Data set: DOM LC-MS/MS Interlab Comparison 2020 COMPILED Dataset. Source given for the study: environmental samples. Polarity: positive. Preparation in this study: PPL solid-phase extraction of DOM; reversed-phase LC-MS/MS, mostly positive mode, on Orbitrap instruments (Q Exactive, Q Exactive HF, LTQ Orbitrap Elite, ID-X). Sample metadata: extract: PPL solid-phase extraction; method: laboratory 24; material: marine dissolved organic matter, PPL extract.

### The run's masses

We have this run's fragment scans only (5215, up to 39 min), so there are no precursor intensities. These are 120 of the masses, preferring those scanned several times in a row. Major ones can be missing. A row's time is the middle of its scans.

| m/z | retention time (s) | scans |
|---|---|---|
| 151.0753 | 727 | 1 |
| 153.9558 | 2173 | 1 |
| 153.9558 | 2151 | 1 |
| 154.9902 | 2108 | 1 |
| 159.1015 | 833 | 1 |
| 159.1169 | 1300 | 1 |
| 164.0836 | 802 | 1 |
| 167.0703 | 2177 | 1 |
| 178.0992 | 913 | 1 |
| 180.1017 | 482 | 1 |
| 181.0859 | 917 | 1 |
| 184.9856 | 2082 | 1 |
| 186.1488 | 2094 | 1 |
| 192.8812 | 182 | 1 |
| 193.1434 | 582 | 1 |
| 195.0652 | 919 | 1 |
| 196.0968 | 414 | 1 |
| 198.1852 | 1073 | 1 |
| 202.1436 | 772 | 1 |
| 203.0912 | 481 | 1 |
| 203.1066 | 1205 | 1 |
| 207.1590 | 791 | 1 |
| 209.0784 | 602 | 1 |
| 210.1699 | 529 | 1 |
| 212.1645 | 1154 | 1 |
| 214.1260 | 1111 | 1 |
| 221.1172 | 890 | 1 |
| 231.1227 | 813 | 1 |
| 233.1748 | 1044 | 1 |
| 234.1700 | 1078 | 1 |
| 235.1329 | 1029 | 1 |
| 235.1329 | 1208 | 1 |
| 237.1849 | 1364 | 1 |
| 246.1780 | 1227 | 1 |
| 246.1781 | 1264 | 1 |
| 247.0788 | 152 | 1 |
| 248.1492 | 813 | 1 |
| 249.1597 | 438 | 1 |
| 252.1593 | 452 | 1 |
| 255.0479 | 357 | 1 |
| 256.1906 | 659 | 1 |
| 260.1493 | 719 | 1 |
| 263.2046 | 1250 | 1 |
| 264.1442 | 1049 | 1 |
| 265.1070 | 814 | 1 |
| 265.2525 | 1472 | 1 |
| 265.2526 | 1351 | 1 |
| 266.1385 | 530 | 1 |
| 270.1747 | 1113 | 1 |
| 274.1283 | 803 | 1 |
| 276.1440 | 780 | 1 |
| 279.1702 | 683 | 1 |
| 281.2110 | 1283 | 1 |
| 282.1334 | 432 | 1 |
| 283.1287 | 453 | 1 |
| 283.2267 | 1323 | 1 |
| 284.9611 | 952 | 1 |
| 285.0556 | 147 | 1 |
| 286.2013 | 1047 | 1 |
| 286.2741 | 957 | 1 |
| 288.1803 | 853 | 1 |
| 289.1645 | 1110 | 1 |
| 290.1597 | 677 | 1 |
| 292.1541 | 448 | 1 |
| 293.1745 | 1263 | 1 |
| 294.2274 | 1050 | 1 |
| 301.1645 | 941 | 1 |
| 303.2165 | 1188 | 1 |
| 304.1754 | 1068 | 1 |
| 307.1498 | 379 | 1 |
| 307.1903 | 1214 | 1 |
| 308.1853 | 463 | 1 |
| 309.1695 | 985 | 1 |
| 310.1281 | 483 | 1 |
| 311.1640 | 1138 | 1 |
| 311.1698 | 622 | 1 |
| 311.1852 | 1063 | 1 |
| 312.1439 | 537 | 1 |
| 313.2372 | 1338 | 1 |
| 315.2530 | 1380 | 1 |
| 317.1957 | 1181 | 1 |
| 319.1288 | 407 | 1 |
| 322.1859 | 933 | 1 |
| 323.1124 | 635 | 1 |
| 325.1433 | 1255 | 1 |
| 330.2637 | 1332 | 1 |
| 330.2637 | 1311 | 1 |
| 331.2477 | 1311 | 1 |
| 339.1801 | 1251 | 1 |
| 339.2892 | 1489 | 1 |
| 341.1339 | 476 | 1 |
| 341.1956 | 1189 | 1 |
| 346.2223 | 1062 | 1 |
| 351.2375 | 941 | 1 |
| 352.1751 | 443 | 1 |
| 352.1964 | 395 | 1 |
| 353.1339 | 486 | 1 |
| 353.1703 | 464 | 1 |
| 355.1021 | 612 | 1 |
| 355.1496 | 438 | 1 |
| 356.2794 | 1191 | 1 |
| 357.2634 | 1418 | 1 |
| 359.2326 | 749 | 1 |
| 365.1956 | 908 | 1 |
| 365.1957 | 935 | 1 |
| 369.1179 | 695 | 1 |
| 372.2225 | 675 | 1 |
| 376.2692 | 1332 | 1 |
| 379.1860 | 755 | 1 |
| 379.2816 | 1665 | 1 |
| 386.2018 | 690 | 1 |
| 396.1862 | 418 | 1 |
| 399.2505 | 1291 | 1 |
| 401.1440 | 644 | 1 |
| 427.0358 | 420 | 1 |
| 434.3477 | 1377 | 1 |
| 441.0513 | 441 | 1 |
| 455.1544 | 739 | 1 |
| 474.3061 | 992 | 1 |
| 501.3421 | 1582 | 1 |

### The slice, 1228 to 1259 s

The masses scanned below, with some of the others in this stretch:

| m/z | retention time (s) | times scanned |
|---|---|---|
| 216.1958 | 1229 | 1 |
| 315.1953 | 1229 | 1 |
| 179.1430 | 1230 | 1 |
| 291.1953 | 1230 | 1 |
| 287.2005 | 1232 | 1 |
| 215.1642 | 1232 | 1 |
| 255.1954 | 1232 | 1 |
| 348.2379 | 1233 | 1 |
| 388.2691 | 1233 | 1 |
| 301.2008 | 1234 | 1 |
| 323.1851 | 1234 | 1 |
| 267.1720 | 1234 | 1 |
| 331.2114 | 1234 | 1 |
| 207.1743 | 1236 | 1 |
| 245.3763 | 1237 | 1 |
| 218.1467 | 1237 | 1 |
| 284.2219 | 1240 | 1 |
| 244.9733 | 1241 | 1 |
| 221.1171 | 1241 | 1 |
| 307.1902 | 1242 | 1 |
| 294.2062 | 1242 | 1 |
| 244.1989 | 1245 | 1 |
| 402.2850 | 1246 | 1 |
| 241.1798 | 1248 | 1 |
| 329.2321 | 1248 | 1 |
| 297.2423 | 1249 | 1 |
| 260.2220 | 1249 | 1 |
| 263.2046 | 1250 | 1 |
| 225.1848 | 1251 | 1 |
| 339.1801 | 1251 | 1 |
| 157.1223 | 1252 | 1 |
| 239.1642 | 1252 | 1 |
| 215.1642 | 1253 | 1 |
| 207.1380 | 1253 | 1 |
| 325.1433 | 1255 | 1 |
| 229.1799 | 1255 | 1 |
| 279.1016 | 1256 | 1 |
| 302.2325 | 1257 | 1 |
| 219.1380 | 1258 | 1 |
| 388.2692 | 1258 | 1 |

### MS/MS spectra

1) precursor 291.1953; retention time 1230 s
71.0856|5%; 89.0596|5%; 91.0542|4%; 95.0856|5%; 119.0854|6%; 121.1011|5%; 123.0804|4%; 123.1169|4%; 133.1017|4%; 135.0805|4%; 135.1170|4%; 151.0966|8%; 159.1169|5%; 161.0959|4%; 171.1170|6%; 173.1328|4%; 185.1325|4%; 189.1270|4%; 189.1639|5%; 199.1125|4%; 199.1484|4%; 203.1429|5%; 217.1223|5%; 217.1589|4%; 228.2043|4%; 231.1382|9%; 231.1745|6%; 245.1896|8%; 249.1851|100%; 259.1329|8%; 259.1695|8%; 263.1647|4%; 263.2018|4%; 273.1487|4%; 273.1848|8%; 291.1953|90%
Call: Ion formula C18H27O3+; adduct and structure open. A better scan would help confirm this. (p = 0.96).
Fragment ions:
71.0856: C5H11+
95.0856: C7H11+
119.0854: C9H11+
121.1011: C9H13+
159.1169: C12H15+
161.0959: C11H13O+
171.1170: C13H15+
173.1328: C13H17+
189.1639: C14H21+
199.1484: C15H19+
203.1429: C14H19O+
217.1223: C14H17O2+
217.1589: C15H21O+
231.1382: C15H19O2+
231.1745: C16H23O+
245.1896: C17H25O+
249.1851: C16H25O2+
259.1695: C17H23O2+
273.1848: C18H25O2+
291.1953: C18H27O3+ precursor

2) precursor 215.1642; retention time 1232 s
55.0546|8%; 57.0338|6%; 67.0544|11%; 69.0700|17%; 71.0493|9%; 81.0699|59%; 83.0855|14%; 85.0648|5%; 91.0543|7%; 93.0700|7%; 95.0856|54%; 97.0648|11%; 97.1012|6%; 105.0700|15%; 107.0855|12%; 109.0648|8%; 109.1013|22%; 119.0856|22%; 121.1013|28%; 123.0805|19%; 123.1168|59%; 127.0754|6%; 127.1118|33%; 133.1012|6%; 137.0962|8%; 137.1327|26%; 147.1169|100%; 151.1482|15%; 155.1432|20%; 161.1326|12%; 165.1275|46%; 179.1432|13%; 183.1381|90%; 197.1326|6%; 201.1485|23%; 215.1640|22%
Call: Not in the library, but it fragments like FA 12:2;O2 offset by -13.9793 = +H2 -O. Formula C12H22O3, [M+H]+. Treat the relationship as a lead only.
Fragment ions:
55.0546: C4H7+
57.0338: C3H5O+
67.0544: C5H7+
69.0700: C5H9+
71.0493: C4H7O+
81.0699: C6H9+
83.0855: C6H11+
85.0648: C5H9O+
91.0543: C7H7+
93.0700: C7H9+
95.0856: C7H11+
97.0648: C6H9O+
105.0700: C8H9+
107.0855: C8H11+
109.0648: C7H9O+
109.1013: C8H13+
119.0856: C9H11+
121.1013: C9H13+
123.1168: C9H15+
127.0754: C7H11O2+
127.1118: C8H15O+
133.1012: C10H13+
137.1327: C10H17+
147.1169: C11H15+
151.1482: C11H19+
161.1326: C12H17+
165.1275: C11H17O+
179.1432: C12H19O+
183.1381: C11H19O2+
215.1640: C12H23O3+ precursor

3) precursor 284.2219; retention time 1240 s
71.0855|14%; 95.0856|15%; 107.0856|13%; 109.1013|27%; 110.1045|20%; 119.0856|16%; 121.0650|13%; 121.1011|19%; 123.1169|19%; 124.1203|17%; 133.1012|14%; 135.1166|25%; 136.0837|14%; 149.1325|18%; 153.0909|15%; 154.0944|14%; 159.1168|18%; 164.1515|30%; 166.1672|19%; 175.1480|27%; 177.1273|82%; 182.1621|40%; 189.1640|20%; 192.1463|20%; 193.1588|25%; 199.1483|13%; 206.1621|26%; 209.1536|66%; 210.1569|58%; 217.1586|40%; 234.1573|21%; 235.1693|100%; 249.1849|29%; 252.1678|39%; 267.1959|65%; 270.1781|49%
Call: C16H30NO3+; most likely C16H26O3 as [M+NH4]+. No structure assigned. (p = 0.99).
Fragment ions:
71.0855: C5H11+
95.0856: C7H11+
107.0856: C8H11+
109.1013: C8H13+
119.0856: C9H11+
121.0650: C8H9O+
121.1011: C9H13+
123.1169: C9H15+
133.1012: C10H13+
135.1166: C10H15+
149.1325: C11H17+
153.0909: C9H13O2+
175.1480: C13H19+
189.1640: C14H21+
193.1588: C13H21O+
199.1483: C15H19+
209.1536: C13H21O2+
217.1586: C15H21O+
235.1693: C15H23O2+
249.1849: C16H25O2+
267.1959: C16H27O3+

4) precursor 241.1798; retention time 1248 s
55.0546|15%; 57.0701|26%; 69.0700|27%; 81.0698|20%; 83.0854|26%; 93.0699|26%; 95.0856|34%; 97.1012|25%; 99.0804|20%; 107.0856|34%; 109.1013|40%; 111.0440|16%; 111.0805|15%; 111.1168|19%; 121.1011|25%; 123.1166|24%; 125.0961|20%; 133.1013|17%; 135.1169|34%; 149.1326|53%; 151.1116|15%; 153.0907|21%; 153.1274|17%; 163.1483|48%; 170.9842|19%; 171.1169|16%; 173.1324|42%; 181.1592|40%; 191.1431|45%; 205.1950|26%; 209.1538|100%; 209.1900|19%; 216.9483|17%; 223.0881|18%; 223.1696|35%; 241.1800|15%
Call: Ion formula C14H25O3+; adduct and structure open. (p = 1.00).
Fragment ions:
55.0546: C4H7+
57.0701: C4H9+
69.0700: C5H9+
81.0698: C6H9+
83.0854: C6H11+
93.0699: C7H9+
95.0856: C7H11+
97.1012: C7H13+
99.0804: C6H11O+
107.0856: C8H11+
109.1013: C8H13+
111.0440: C6H7O2+
111.0805: C7H11O+
111.1168: C8H15+
121.1011: C9H13+
123.1166: C9H15+
125.0961: C8H13O+
135.1169: C10H15+
149.1326: C11H17+
151.1116: C10H15O+
153.0907: C9H13O2+
153.1274: C10H17O+
163.1483: C12H19+
171.1169: C13H15+
173.1324: C13H17+
181.1592: C12H21O+
191.1431: C13H19O+
209.1538: C13H21O2+
223.1696: C14H23O2+
241.1800: C14H25O3+ precursor

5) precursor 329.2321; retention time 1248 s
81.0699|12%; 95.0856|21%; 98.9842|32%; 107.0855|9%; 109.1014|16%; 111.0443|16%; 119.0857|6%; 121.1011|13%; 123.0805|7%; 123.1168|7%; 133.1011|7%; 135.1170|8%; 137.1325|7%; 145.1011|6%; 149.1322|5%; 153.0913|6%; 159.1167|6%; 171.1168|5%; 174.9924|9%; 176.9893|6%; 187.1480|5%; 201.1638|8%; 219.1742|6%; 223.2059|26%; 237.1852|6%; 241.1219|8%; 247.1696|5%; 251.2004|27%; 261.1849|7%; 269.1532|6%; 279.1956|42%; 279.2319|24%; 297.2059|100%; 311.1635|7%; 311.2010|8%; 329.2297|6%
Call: Ion formula C18H33O5+; adduct and structure open. (p = 0.92).
Fragment ions:
81.0699: C6H9+
95.0856: C7H11+
107.0855: C8H11+
109.1014: C8H13+
111.0443: C6H7O2+
119.0857: C9H11+
121.1011: C9H13+
123.0805: C8H11O+
123.1168: C9H15+
133.1011: C10H13+
135.1170: C10H15+
137.1325: C10H17+
145.1011: C11H13+
149.1322: C11H17+
153.0913: C9H13O2+
159.1167: C12H15+
171.1168: C13H15+
201.1638: C15H21+
219.1742: C15H23O+
223.2059: C15H27O+
237.1852: C15H25O2+
247.1696: C16H23O2+
251.2004: C16H27O2+
261.1849: C17H25O2+
279.1956: C17H27O3+
297.2059: C17H29O4+
329.2297: C18H33O5+ precursor

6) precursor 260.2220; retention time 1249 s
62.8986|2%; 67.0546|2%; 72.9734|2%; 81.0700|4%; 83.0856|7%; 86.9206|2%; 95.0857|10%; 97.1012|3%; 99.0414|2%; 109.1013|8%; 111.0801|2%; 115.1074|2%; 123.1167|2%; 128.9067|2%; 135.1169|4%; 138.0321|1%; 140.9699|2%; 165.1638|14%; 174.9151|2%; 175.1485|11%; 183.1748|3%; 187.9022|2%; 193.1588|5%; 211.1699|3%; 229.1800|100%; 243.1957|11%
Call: Ion formula C14H30NO3+; adduct and structure open. (p = 1.00). Class: Fatty Acyls.
Fragment ions:
83.0856: C6H11+
95.0857: C7H11+
109.1013: C8H13+
165.1638: C12H21+
175.1485: C13H19+
193.1588: C13H21O+
229.1800: C13H25O3+
243.1957: C14H27O3+

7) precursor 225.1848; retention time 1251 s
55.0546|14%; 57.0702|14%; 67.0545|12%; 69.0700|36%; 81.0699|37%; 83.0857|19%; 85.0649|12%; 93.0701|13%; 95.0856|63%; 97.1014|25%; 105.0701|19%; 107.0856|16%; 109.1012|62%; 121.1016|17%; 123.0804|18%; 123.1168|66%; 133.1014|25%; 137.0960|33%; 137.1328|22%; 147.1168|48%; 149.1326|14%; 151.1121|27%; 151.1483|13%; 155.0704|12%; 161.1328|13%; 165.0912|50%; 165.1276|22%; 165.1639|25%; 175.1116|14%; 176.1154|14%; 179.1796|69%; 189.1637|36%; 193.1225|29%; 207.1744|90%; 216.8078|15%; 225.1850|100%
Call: Ion formula C14H25O2+; adduct and structure open. (p = 1.00).
Fragment ions:
55.0546: C4H7+
57.0702: C4H9+
67.0545: C5H7+
69.0700: C5H9+
81.0699: C6H9+
83.0857: C6H11+
85.0649: C5H9O+
93.0701: C7H9+
95.0856: C7H11+
97.1014: C7H13+
105.0701: C8H9+
107.0856: C8H11+
109.1012: C8H13+
121.1016: C9H13+
123.0804: C8H11O+
123.1168: C9H15+
137.0960: C9H13O+
137.1328: C10H17+
147.1168: C11H15+
149.1326: C11H17+
151.1121: C10H15O+
151.1483: C11H19+
161.1328: C12H17+
165.1276: C11H17O+
165.1639: C12H21+
179.1796: C13H23+
189.1637: C14H21+
207.1744: C14H23O+
225.1850: C14H25O2+ precursor

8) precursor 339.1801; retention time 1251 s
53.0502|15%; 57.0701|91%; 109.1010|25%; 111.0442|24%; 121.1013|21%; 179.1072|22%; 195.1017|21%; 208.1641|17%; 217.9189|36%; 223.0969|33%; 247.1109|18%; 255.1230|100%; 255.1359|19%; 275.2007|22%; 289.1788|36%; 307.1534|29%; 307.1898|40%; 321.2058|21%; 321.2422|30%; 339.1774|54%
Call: Precursor loses CH4O to 307.1534. Candidate ion formulas, none certain: C18H27O6+, score 0.65. The first would be C18H26O6 as [M+H]+. Assuming C18H27O6+: assigned ions: 307.1534 C17H23O5+, 255.1230 C13H19O5+, 223.0969 C12H15O4+, 195.1017 C11H15O3+, 179.1072 C11H15O2+, 121.1013 C9H13+, 111.0442 C6H7O2+, 109.1010 C8H13+, 57.0701 C4H9+. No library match.

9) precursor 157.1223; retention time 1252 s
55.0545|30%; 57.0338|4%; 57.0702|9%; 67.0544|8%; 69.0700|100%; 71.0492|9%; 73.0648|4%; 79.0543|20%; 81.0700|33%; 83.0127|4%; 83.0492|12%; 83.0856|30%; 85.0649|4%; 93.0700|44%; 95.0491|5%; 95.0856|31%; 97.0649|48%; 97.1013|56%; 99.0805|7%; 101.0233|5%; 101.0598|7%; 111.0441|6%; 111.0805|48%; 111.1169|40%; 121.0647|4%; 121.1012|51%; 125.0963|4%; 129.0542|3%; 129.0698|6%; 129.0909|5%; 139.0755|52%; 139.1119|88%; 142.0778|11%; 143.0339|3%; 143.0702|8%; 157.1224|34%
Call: C9H17O2+; most likely C9H16O2 as [M+H]+. No structure assigned. (p = 0.97).
Fragment ions:
55.0545: C4H7+
57.0338: C3H5O+
57.0702: C4H9+
67.0544: C5H7+
69.0700: C5H9+
71.0492: C4H7O+
79.0543: C6H7+
81.0700: C6H9+
83.0492: C5H7O+
83.0856: C6H11+
93.0700: C7H9+
95.0491: C6H7O+
95.0856: C7H11+
97.0649: C6H9O+
97.1013: C7H13+
99.0805: C6H11O+
101.0598: C5H9O2+
111.0805: C7H11O+
111.1169: C8H15+
121.1012: C9H13+
125.0963: C8H13O+
129.0909: C7H13O2+
139.1119: C9H15O+
157.1224: C9H17O2+ precursor

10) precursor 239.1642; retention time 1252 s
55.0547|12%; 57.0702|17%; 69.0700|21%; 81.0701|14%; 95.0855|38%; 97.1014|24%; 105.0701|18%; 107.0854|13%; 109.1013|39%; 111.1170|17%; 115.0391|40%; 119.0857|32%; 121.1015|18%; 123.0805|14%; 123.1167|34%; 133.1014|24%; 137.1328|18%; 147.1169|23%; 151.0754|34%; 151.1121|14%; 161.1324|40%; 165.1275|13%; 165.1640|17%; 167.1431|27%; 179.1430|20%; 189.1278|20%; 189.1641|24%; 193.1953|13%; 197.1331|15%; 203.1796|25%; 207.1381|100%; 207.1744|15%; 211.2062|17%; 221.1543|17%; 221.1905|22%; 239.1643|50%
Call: Ion formula C14H23O3+; adduct and structure open. (p = 0.99).
Fragment ions:
55.0547: C4H7+
57.0702: C4H9+
69.0700: C5H9+
81.0701: C6H9+
95.0855: C7H11+
97.1014: C7H13+
105.0701: C8H9+
107.0854: C8H11+
109.1013: C8H13+
111.1170: C8H15+
115.0391: C5H7O3+
119.0857: C9H11+
121.1015: C9H13+
123.0805: C8H11O+
123.1167: C9H15+
133.1014: C10H13+
137.1328: C10H17+
147.1169: C11H15+
151.0754: C9H11O2+
151.1121: C10H15O+
161.1324: C12H17+
165.1275: C11H17O+
165.1640: C12H21+
167.1431: C11H19O+
179.1430: C12H19O+
189.1278: C13H17O+
207.1381: C13H19O2+
221.1543: C14H21O2+
239.1643: C14H23O3+ precursor

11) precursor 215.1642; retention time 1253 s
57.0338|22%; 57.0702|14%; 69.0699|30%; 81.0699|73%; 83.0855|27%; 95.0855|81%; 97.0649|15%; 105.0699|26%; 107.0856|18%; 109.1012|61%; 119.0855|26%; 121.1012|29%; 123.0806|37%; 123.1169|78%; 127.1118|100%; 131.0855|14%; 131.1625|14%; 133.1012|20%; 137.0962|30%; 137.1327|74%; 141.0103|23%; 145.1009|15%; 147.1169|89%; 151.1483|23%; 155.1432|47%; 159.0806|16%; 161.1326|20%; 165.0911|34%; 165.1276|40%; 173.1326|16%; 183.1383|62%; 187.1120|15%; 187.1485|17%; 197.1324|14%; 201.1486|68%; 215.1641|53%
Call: C12H23O3+; most likely C12H22O3 as [M+H]+. No structure assigned. (p = 0.96).
Fragment ions:
57.0338: C3H5O+
57.0702: C4H9+
69.0699: C5H9+
81.0699: C6H9+
83.0855: C6H11+
95.0855: C7H11+
97.0649: C6H9O+
105.0699: C8H9+
107.0856: C8H11+
109.1012: C8H13+
119.0855: C9H11+
121.1012: C9H13+
123.1169: C9H15+
127.1118: C8H15O+
131.0855: C10H11+
133.1012: C10H13+
137.0962: C9H13O+
137.1327: C10H17+
145.1009: C11H13+
147.1169: C11H15+
151.1483: C11H19+
155.1432: C10H19O+
161.1326: C12H17+
165.1276: C11H17O+
183.1383: C11H19O2+
201.1486: C11H21O3+
215.1641: C12H23O3+ precursor

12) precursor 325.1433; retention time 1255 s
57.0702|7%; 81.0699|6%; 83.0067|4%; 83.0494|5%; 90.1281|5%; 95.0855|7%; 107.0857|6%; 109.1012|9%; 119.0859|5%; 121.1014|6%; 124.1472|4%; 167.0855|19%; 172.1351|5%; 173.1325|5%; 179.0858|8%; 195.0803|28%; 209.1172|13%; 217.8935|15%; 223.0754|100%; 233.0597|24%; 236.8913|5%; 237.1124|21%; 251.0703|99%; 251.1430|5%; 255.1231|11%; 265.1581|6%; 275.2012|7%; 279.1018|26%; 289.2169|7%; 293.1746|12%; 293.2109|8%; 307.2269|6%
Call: C20H21O4+; most likely C20H20O4 as [M+H]+. No structure assigned. (p = 0.88).
Fragment ions:
57.0702: C4H9+
81.0699: C6H9+
83.0494: C5H7O+
95.0855: C7H11+
107.0857: C8H11+
109.1012: C8H13+
119.0859: C9H11+
121.1014: C9H13+
167.0855: C13H11+
173.1325: C13H17+
179.0858: C14H11+
195.0803: C14H11O+
209.1172: C12H17O3+
223.0754: C15H11O2+
237.1124: C13H17O4+
251.0703: C16H11O3+
251.1430: C18H19O+
279.1018: C18H15O3+

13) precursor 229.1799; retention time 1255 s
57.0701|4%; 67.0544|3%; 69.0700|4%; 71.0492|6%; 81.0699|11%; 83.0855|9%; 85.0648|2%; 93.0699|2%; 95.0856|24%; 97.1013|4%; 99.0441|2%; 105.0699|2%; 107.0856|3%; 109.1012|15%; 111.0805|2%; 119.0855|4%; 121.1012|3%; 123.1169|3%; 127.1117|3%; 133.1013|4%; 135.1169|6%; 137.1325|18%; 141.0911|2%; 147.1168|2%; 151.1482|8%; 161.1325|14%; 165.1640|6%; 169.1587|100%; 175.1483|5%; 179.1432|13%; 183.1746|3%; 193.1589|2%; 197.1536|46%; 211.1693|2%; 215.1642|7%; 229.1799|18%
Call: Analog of FA 12:1;O; mass difference +14.0157, +CH2. Likely C13H24O3, observed as [M+H]+. Treat the relationship as a lead only.
Fragment ions:
57.0701: C4H9+
67.0544: C5H7+
69.0700: C5H9+
71.0492: C4H7O+
81.0699: C6H9+
83.0855: C6H11+
85.0648: C5H9O+
93.0699: C7H9+
95.0856: C7H11+
97.1013: C7H13+
105.0699: C8H9+
107.0856: C8H11+
109.1012: C8H13+
111.0805: C7H11O+
119.0855: C9H11+
121.1012: C9H13+
123.1169: C9H15+
127.1117: C8H15O+
133.1013: C10H13+
135.1169: C10H15+
137.1325: C10H17+
141.0911: C8H13O2+
147.1168: C11H15+
151.1482: C11H19+
161.1325: C12H17+
169.1587: C11H21O+
175.1483: C13H19+
179.1432: C12H19O+
193.1589: C13H21O+
197.1536: C12H21O2+
211.1693: C13H23O2+
229.1799: C13H25O3+ precursor

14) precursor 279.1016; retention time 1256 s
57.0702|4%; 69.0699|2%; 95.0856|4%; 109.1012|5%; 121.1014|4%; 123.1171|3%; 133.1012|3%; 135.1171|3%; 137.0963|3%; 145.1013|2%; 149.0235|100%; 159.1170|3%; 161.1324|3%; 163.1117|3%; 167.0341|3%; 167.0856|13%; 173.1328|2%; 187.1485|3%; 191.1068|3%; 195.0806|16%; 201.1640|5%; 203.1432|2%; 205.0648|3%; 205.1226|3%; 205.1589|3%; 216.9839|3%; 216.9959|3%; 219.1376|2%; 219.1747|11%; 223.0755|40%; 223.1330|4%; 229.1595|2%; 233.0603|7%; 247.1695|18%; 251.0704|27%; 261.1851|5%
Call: Ion formula C18H15O3+; adduct and structure open. (p = 0.97).
Fragment ions:
149.0235: C8H5O3+
167.0856: C13H11+
195.0806: C14H11O+
223.0755: C15H11O2+
233.0603: C16H9O2+
251.0704: C16H11O3+

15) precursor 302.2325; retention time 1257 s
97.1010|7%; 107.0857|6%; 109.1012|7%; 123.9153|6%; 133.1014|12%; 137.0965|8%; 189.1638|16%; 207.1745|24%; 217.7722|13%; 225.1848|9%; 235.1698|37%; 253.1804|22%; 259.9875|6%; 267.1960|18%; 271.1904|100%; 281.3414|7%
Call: C16H32NO4+; most likely C16H28O4 as [M+NH4]+. No structure assigned. (p = 0.94).
Fragment ions:
97.1010: C7H13+
107.0857: C8H11+
109.1012: C8H13+
133.1014: C10H13+
137.0965: C9H13O+
189.1638: C14H21+
207.1745: C14H23O+
225.1848: C14H25O2+
235.1698: C15H23O2+
253.1804: C15H25O3+
267.1960: C16H27O3+
271.1904: C15H27O4+

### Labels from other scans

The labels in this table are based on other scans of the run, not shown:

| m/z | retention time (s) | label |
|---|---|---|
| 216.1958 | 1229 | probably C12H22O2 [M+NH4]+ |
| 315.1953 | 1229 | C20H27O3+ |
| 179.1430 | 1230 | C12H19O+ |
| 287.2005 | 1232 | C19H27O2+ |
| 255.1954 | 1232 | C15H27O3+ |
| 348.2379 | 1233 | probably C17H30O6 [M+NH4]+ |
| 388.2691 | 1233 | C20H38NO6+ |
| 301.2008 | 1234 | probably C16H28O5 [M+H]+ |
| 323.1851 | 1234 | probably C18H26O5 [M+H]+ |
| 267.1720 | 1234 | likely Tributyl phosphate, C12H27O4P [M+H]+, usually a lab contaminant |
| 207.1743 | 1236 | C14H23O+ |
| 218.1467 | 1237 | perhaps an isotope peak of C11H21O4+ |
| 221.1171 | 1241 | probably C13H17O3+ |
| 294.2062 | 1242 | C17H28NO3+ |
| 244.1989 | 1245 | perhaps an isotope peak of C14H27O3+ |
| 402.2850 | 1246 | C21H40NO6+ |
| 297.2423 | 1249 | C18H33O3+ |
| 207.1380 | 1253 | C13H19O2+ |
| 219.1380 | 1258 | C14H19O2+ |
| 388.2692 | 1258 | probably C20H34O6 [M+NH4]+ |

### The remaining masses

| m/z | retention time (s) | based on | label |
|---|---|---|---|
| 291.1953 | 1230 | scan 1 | probably C18H27O3+ |
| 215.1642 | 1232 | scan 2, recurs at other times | probably C12H22O3 [M+H]+ (perhaps background, or a peak's tail) |
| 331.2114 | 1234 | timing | probably [M+H]+ of the molecule that gives 348.2379 (C17H30O6) |
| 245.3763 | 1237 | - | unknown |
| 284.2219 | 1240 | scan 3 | probably C16H26O3 [M+NH4]+ |
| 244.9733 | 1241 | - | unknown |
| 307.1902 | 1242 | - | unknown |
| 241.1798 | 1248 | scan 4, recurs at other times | C14H25O3+ (perhaps background, or a peak's tail) |
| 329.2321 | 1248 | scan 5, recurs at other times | C18H33O5+ (perhaps background, or a peak's tail) |
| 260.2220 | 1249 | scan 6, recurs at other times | C14H30NO3+ (perhaps background, or a peak's tail) |
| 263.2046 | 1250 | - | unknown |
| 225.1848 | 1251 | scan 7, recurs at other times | C14H25O2+ (perhaps background, or a peak's tail) |
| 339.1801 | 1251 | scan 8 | unknown |
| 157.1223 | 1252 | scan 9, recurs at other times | probably C9H16O2 [M+H]+ (perhaps background, or a peak's tail) |
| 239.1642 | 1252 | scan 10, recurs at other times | C14H23O3+ (perhaps background, or a peak's tail) |
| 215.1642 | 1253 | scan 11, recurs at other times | probably C12H22O3 [M+H]+ (perhaps background, or a peak's tail) |
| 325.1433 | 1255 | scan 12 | probably C20H20O4 [M+H]+ |
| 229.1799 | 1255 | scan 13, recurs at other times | probably C13H24O3 [M+H]+ (perhaps background, or a peak's tail) |
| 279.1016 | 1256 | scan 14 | C18H15O3+ |
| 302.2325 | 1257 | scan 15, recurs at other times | probably C16H28O4 [M+NH4]+ (perhaps background, or a peak's tail) |

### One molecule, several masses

- At 1233 s, 2 masses probably come from one molecule, C17H30O6: 348.2379 [M+NH4]+ and 331.2114 [M+H]+.